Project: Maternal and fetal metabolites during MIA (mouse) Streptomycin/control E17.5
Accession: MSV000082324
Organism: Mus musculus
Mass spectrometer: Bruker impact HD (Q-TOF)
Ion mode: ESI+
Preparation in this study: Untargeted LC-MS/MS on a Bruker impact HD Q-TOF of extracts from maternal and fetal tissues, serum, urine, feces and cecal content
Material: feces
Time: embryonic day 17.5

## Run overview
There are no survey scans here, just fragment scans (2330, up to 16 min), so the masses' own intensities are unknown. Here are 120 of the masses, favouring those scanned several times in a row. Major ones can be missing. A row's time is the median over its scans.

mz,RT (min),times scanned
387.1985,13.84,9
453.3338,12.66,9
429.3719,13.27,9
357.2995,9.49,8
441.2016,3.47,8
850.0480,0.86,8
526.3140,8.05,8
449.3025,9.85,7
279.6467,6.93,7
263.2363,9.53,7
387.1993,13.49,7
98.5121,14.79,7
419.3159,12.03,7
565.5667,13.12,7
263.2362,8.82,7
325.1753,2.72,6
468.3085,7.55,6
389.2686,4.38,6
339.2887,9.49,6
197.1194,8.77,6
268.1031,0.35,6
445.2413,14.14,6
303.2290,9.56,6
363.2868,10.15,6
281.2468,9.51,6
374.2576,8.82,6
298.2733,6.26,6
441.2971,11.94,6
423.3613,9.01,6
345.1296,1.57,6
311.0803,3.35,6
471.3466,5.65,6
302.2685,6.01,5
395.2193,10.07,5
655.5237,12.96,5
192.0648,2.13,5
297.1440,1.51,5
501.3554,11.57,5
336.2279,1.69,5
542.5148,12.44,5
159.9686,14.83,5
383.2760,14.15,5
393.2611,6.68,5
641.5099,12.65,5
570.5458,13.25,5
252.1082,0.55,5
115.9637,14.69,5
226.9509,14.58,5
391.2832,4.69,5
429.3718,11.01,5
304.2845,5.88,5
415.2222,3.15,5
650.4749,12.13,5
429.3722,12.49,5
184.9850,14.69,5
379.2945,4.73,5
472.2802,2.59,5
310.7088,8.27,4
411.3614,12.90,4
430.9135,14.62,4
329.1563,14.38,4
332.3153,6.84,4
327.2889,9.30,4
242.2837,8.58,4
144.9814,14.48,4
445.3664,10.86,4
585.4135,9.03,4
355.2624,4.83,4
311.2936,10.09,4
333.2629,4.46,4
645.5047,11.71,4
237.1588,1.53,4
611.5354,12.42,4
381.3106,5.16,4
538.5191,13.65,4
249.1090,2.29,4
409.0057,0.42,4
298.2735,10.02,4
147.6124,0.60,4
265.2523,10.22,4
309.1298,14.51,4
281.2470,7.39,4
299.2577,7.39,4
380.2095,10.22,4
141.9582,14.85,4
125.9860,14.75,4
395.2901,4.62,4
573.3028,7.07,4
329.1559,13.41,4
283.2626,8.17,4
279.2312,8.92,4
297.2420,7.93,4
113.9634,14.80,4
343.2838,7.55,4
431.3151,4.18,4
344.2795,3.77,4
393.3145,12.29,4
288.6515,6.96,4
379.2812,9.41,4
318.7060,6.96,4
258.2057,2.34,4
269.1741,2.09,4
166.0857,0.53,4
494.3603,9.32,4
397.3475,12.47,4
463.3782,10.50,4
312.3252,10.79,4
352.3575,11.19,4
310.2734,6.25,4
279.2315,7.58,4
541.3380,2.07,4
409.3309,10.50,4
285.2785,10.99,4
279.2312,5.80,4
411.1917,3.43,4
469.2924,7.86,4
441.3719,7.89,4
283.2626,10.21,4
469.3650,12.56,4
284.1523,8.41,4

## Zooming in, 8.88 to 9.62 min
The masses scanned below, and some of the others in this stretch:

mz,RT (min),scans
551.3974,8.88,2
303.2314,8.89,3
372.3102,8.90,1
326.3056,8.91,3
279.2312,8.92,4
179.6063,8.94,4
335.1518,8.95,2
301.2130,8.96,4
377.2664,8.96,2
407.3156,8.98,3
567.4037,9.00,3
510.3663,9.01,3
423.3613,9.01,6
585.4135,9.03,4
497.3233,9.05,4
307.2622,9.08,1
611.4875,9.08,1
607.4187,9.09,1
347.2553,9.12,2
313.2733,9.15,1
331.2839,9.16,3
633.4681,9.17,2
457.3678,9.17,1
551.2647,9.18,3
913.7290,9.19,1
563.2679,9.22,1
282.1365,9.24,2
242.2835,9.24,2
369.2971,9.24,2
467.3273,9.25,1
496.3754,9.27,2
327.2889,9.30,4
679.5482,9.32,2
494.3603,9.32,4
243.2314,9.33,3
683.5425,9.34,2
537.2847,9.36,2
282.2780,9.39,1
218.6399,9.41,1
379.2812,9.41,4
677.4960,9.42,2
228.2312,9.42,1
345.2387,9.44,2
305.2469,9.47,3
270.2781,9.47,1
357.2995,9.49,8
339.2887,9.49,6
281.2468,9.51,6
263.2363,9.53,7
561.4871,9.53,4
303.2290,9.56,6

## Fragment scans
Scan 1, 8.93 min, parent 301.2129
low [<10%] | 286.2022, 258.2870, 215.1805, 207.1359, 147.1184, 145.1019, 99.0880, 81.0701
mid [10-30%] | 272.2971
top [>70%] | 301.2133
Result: Ion formula C18H30NaO2+; adduct and structure open. Another ion of the same compound would help confirm this.

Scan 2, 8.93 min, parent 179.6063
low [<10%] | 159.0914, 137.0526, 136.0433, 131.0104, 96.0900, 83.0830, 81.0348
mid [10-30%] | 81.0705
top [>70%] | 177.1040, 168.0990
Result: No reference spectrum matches. Formula: undetermined.

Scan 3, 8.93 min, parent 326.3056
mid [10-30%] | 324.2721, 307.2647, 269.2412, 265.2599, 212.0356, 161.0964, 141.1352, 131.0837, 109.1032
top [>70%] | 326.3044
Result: Best ion formula, uncertain: C20H40NO2+.

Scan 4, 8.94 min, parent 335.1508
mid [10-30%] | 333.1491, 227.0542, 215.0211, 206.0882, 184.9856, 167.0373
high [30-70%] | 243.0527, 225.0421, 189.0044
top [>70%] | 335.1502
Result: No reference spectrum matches. Formula: undetermined.

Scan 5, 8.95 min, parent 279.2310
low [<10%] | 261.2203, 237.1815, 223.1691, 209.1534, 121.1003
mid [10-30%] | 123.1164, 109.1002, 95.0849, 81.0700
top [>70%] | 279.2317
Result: Ion formula C18H31O2+; adduct and structure open. Estimated probability 1.00. Class: Fatty Acyls.
Fragment ions: 81.0700 C6H9+ loss of C12H22O2 | 95.0849 C7H11+ loss of C11H20O2 | 109.1002 C8H13+ loss of C10H18O2 | 121.1003 C9H13+ loss of C9H18O2 | 123.1164 C9H15+ loss of C9H16O2 | 209.1534 C13H21O2+ loss of C5H10 | 223.1691 C14H23O2+ loss of C4H8 | 261.2203 C18H29O+ loss of H2O | 279.2317 C18H31O2+ (precursor)

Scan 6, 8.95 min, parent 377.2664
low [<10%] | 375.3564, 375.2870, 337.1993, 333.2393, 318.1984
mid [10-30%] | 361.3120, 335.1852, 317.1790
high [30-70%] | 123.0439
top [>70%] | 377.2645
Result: Best ion formula, uncertain: C21H38NaO4+. Another ion of the same compound would help confirm this.

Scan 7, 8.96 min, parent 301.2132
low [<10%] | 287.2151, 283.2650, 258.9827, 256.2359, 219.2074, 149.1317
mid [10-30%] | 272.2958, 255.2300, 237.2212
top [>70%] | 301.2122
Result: Best ion formula, uncertain: C18H30NaO2+.

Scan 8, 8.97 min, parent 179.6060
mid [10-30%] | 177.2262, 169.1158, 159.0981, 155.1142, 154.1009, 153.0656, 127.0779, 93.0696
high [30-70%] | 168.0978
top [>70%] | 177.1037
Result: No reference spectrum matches. Formula: undetermined.

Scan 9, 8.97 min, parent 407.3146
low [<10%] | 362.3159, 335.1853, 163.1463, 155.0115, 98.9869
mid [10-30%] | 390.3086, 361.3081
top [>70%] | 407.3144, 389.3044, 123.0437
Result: Ion formula C25H43O4+; adduct and structure open. This scan alone may not settle the call. Estimated probability 0.93.
Fragment ions: 123.0437 C7H7O2+ | 361.3081 C24H41O2+ loss of CH2O2 | 389.3044 C25H41O3+ loss of H2O | 407.3144 C25H43O4+ (precursor)

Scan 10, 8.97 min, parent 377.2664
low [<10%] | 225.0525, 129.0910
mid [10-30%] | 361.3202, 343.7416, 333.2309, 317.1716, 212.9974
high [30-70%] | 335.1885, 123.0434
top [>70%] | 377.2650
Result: Best ion formula, uncertain: C21H38NaO4+. Another ion of the same compound would help confirm this.

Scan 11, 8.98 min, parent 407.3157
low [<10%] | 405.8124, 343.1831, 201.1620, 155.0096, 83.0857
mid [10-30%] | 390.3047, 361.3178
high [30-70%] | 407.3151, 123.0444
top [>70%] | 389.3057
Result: Ion C25H43O4+, likely [M+H]+ of C25H42O4; structure open. Estimated probability 0.79.
Fragment ions: 83.0857 C6H11+ | 123.0444 C7H7O2+ | 389.3057 C25H41O3+ loss of H2O | 407.3151 C25H43O4+ (precursor)

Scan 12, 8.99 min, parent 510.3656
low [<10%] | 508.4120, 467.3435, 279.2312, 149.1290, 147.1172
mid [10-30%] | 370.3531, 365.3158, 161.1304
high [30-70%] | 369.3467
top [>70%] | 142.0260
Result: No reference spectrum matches. Formula: undetermined. Neutral losses: C2H8NO4P to 369.3467. Low-mass fragments fit 147.1172 C11H15+.

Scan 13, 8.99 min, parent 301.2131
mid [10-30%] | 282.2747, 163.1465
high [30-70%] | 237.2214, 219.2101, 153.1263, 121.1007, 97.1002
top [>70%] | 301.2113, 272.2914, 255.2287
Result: Ion formula C18H30NaO2+; adduct and structure open. Another ion of the same compound would help confirm this.

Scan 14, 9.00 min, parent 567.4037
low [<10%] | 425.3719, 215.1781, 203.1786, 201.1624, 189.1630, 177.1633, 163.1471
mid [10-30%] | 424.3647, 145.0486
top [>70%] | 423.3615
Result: Best ion formula, uncertain: C36H55O5+. Estimated probability 0.88. Class: Prenol lipids.
Fragment ions: 145.0486 C6H9O4+ | 177.1633 C13H21+ | 189.1630 C14H21+ | 201.1624 C15H21+ | 203.1786 C15H23+ | 423.3615 C30H47O+ loss of C6H8O4
Structure candidates for C36H56O6 [M+H-H2O]+, most likely first: CC1=C(O)C(=O)CC(OC2CC(C)(C)CC3C4=CCC5C6(C)CCC(O)C(C)(CO)C6CCC5(C)C4(C)CCC23C)O1 (0.14) | other (0.86)

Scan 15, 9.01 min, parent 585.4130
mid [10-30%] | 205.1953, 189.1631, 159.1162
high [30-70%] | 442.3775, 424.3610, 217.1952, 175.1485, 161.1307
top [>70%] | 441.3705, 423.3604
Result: Best ion formula, uncertain: C36H57O6+. Estimated probability 0.86.
Fragment ions: 159.1162 C12H15+ | 175.1485 C13H19+ | 189.1631 C14H21+ | 205.1953 C15H25+ | 217.1952 C16H25+ | 423.3604 C30H47O+ loss of C6H10O5 | 441.3705 C30H49O2+ loss of C6H8O4 | 442.3775 C30H50O2+•

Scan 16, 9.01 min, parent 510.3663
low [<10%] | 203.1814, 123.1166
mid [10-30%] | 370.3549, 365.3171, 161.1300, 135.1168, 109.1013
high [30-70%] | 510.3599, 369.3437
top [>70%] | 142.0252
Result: [M+H]+ of C29H52NO4P; a weak lead is CC(C)CCCC(C)C1CCC2C3CC=C4CC(OP(=O)(O)OCCN)CCC4(C)C3CCC12C or something close to it. Estimated probability 0.51.
Fragment ions: 109.1013 C8H13+ | 123.1166 C9H15+ | 135.1168 C10H15+ | 142.0252 C2H9NO4P+ | 365.3171 C20H46O3P+ loss of C9H7NO
Structure candidates for C29H52NO4P [M+H]+, most likely first: CC(C)CCCC(C)C1CCC2C3CC=C4CC(OP(=O)(O)OCCN)CCC4(C)C3CCC12C (0.16) | other (0.84)

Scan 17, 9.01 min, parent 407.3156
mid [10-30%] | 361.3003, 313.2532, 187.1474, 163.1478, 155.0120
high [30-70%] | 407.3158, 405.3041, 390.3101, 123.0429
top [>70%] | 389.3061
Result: Ion formula C25H43O4+; adduct and structure open.

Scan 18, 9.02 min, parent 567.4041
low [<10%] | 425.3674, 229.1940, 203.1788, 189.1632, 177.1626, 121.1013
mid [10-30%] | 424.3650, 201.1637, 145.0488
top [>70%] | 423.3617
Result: Best ion formula, uncertain: C36H55O5+. Estimated probability 0.88. Class: Prenol lipids.
Fragment ions: 145.0488 C6H9O4+ | 189.1632 C14H21+ | 201.1637 C15H21+ | 203.1788 C15H23+ | 229.1940 C17H25+ | 423.3617 C30H47O+ loss of C6H8O4
Structure candidates for C36H56O6 [M+H-H2O]+, most likely first: CC1=C(O)C(=O)CC(OC2CC(C)(C)CC3C4=CCC5C6(C)CCC(O)C(C)(CO)C6CCC5(C)C4(C)CCC23C)O1 (0.14) | other (0.86)

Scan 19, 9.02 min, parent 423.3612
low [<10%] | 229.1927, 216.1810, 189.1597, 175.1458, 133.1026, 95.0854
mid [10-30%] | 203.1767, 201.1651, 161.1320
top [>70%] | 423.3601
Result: Best ion formula, uncertain: C30H47O+.

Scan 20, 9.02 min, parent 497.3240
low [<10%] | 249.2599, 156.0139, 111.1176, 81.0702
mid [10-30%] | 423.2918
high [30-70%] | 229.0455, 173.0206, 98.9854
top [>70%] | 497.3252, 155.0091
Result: A weak lead: LPG O-18:1, C24H49O8P, [M+H]+. This scan alone may not settle the call. Estimated probability 0.60.
Fragment ions: 81.0702 C6H9+ | 155.0091 C3H8O5P+ | 173.0206 C3H10O6P+ | 229.0455 C6H14O7P+ | 497.3252 C24H50O8P+ (precursor)

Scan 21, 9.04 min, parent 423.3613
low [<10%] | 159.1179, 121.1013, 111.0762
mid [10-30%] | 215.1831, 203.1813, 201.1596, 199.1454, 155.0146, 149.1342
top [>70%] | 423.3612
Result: Best ion formula, uncertain: C30H47O+.

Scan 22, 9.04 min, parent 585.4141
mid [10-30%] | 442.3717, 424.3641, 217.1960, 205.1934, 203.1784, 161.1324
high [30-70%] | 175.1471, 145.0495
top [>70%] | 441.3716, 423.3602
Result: Best ion formula, uncertain: C36H57O6+. Estimated probability 0.86.
Fragment ions: 145.0495 C6H9O4+ | 161.1324 C12H17+ | 175.1471 C13H19+ | 203.1784 C15H23+ | 423.3602 C30H47O+ loss of C6H10O5 | 441.3716 C30H49O2+ loss of C6H8O4

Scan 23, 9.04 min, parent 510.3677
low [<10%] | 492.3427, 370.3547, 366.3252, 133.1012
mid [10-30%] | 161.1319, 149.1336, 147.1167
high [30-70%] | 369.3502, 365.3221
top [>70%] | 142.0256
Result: [M+H]+ of C29H52NO4P; a weak lead is CC(C)CCCC(C)C1CCC2C3CC=C4CC(OP(=O)(O)OCCN)CCC4(C)C3CCC12C or something close to it. Estimated probability 0.51.
Fragment ions: 133.1012 C10H13+ | 142.0256 C2H9NO4P+ | 147.1167 C11H15+ | 161.1319 C12H17+ | 369.3502 C27H45+ loss of C2H8NO4P
Structure candidates for C29H52NO4P [M+H]+, most likely first: CC(C)CCCC(C)C1CCC2C3CC=C4CC(OP(=O)(O)OCCN)CCC4(C)C3CCC12C (0.16) | other (0.84)

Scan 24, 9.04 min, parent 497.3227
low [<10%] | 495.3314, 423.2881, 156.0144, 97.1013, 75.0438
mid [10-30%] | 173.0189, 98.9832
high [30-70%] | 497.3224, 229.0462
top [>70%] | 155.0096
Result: A weak lead: LPG O-18:1, C24H49O8P, [M+H]+. This scan alone may not settle the call. Estimated probability 0.60.
Fragment ions: 97.1013 C7H13+ | 98.9832 H4O4P+ | 155.0096 C3H8O5P+ | 229.0462 C6H14O7P+ | 423.2881 C21H44O6P+ loss of C3H6O2 | 497.3224 C24H50O8P+ (precursor)

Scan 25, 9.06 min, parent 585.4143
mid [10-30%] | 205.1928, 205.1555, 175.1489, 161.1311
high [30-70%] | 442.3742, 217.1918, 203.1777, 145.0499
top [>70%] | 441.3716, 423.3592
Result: Best ion formula, uncertain: C36H57O6+. Another ion of the same compound would help confirm this. Estimated probability 0.77.
Fragment ions: 145.0499 C6H9O4+ | 161.1311 C12H17+ | 423.3592 C30H47O+ loss of C6H10O5 | 441.3716 C30H49O2+ loss of C6H8O4

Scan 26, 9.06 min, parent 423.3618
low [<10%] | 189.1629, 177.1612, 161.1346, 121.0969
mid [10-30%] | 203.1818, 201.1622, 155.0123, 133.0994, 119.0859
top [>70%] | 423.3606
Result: Best ion formula, uncertain: C30H47O+.

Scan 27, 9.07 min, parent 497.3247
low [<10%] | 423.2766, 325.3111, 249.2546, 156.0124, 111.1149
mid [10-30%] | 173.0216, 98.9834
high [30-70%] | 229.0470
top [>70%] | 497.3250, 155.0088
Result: Best ion formula, uncertain: C24H50O8P+. This scan alone may not settle the call.

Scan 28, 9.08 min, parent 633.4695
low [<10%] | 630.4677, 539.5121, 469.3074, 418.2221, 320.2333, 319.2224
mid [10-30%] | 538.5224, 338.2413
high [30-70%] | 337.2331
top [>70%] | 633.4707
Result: Best ion formula, uncertain: C36H66NaO7+. Estimated probability 0.69.
Fragment ions: 319.2224 C18H32NaO3+ | 337.2331 C18H34NaO4+ | 633.4707 C36H66NaO7+ (precursor)

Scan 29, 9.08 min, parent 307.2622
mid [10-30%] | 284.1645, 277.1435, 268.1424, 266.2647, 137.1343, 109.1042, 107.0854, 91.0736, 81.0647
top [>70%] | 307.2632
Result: Best ion formula, uncertain: C20H35O2+. Much of the strong signal is not assigned to this ion.

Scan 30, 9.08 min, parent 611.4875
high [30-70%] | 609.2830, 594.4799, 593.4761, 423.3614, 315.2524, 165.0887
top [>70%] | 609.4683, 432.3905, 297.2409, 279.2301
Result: Best ion formula, uncertain: C36H67O7+.

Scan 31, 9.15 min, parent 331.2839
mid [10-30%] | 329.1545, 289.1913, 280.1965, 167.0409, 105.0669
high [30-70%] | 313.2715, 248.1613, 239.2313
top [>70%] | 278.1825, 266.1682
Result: Best ion formula, uncertain: C19H39O4+. Much of the strong signal is not assigned to this ion.

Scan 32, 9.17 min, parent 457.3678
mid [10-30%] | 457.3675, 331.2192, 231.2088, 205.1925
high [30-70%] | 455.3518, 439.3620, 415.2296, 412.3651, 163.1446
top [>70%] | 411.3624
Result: Ion formula C30H49O3+; adduct and structure open. Much of the strong signal is not assigned to this ion.

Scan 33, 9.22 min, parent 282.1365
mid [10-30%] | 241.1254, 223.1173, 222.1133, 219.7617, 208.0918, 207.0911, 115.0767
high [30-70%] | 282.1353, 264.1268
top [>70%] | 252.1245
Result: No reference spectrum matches. Tentative formulas, best first: C11H24NO5S+, score 0.36. Neutral losses: H2O to 264.1268.

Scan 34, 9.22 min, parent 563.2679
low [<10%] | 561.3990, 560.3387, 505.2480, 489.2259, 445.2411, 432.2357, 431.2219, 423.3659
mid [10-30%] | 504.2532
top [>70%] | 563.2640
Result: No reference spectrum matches. Formula: undetermined.

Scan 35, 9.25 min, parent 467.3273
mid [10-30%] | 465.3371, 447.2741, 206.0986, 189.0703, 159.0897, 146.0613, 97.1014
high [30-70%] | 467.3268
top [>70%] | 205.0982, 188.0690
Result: Ion formula C29H43N2O3+; adduct and structure open.

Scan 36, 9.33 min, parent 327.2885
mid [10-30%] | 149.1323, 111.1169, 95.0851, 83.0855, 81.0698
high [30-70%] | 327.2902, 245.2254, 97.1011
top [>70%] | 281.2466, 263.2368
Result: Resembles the [M+H]+ spectrum of FA 18:2 ethyl ester (m/z 309.2788); the precursor differs by +H2O. 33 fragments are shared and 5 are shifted. Ion formula C20H39O3+. Suggests water added: a hydrated form, or a less dehydrated ion of the same compound. The formula is firmer than the structure.
Fragment ions: 81.0698 C6H9+ | 83.0855 C6H11+ | 95.0851 C7H11+ | 97.1011 C7H13+ | 111.1169 C8H15+ | 149.1323 C11H17+ | 245.2254 C18H29+ | 263.2368 C18H31O+ | 281.2466 C18H33O2+ loss of C2H6O | 327.2902 C20H39O3+ (precursor)

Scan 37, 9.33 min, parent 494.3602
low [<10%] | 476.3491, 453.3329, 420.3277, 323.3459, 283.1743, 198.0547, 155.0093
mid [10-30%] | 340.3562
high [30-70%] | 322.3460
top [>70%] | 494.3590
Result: Level 3: C25H52NO6P | [M+H]+ | LPE O-20:1 or isomer.
Fragment ions: 155.0093 C3H8O5P+ | 322.3460 C22H44N+ loss of C3H9O6P | 340.3562 C22H46NO+ loss of C3H7O5P | 476.3491 C25H51NO5P+ loss of H2O | 494.3590 C25H53NO6P+ (precursor)

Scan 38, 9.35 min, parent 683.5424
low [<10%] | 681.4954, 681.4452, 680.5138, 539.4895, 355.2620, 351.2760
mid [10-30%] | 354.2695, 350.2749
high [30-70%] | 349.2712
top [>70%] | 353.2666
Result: Best ion formula, uncertain: C38H76NaO8+. Estimated probability 0.65.
Fragment ions: 355.2620 C24H35O2+

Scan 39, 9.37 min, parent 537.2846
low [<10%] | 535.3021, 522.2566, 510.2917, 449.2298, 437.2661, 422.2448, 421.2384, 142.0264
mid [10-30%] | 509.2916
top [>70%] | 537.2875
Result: Best ion formula, uncertain: C33H37N4O3+.

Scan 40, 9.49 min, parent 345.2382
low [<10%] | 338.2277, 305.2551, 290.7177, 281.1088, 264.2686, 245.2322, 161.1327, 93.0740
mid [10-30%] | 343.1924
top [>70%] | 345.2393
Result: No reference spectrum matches. Formula: undetermined.

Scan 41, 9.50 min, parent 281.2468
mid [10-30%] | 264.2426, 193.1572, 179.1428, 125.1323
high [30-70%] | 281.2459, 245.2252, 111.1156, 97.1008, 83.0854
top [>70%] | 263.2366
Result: Ion formula C18H33O2+; adduct and structure open. Estimated probability 1.00.
Fragment ions: 83.0854 C6H11+ loss of C12H22O2 | 97.1008 C7H13+ loss of C11H20O2 | 111.1156 C8H15+ loss of C10H18O2 | 125.1323 C9H17+ loss of C9H16O2 | 179.1428 C12H19O+ loss of C6H14O | 193.1572 C13H21O+ loss of C5H12O | 245.2252 C18H29+ loss of 2 H2O | 263.2366 C18H31O+ loss of H2O | 281.2459 C18H33O2+ (precursor)

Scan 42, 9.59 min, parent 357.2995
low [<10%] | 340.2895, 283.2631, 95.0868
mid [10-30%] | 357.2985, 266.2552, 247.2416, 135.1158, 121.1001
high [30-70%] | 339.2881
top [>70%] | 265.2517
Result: MG 18:1, C21H40O4, [M+H]+ (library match). Class: monoacylglycerol.
Fragment ions: 121.1001 C9H13+ | 135.1158 C10H15+ | 247.2416 C18H31+ | 265.2517 C18H33O+ loss of C3H8O3 | 283.2631 C18H35O2+ loss of C3H6O2 | 339.2881 C21H39O3+ loss of H2O | 357.2985 C21H41O4+ (precursor)

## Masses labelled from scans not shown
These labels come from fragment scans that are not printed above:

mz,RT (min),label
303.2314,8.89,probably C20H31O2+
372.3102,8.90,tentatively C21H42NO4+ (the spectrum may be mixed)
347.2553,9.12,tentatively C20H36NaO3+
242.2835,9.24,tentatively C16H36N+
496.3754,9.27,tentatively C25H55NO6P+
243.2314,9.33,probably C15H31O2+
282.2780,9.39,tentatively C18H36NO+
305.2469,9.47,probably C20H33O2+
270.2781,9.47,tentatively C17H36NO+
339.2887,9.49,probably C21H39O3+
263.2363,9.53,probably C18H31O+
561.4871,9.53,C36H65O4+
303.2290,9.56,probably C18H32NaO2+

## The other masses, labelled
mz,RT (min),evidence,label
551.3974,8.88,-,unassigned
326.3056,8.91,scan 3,tentatively C20H40NO2+
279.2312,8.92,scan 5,C18H31O2+
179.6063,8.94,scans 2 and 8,unassigned
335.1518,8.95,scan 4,unassigned
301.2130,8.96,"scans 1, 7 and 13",probably C18H30NaO2+
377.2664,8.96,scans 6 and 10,tentatively C21H38NaO4+
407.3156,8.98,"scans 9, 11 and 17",probably C25H42O4 [M+H]+
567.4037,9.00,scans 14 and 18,tentatively C36H55O5+
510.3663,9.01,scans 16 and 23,"tentatively CC(C)CCCC(C)C1CCC2C3CC=C4CC(OP(=O)(O)OCCN)CCC4(C)C3CCC12C or an isomer, C29H52NO4P [M+H]+"
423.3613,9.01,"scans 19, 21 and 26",tentatively C30H47O+
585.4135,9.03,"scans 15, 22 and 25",tentatively C36H57O6+
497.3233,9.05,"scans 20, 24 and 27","tentatively LPG O-18:1, C24H49O8P [M+H]+"
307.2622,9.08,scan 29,tentatively C20H35O2+ (the spectrum may be mixed)
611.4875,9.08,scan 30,tentatively C36H67O7+
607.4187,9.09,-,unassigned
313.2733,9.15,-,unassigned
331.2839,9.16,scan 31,tentatively C19H39O4+ (the spectrum may be mixed)
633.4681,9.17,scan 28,tentatively C36H66NaO7+
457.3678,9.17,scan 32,probably C30H49O3+ (the spectrum may be mixed)
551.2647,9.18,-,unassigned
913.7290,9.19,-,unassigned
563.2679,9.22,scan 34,unassigned
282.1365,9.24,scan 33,unassigned
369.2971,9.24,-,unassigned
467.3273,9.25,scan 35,probably C29H43N2O3+
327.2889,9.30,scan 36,C20H39O3+
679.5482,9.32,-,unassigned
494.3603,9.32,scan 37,"tentatively LPE O-20:1 or an isomer, C25H52NO6P [M+H]+"
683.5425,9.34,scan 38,tentatively C38H76NaO8+
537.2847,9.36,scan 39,tentatively C33H37N4O3+
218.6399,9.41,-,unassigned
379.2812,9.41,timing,probably [M+Na]+ of the molecule that gives 357.2995 (putatively MG 18:1)
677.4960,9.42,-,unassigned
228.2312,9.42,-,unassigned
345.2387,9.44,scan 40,unassigned
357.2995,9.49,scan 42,"putatively MG 18:1, C21H40O4 [M+H]+"
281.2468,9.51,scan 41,C18H33O2+

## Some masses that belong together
- At 9.49 min, 2 masses probably come from one molecule, putatively MG 18:1 (C21H40O4): 357.2995 [M+H]+ and 379.2812 [M+Na]+.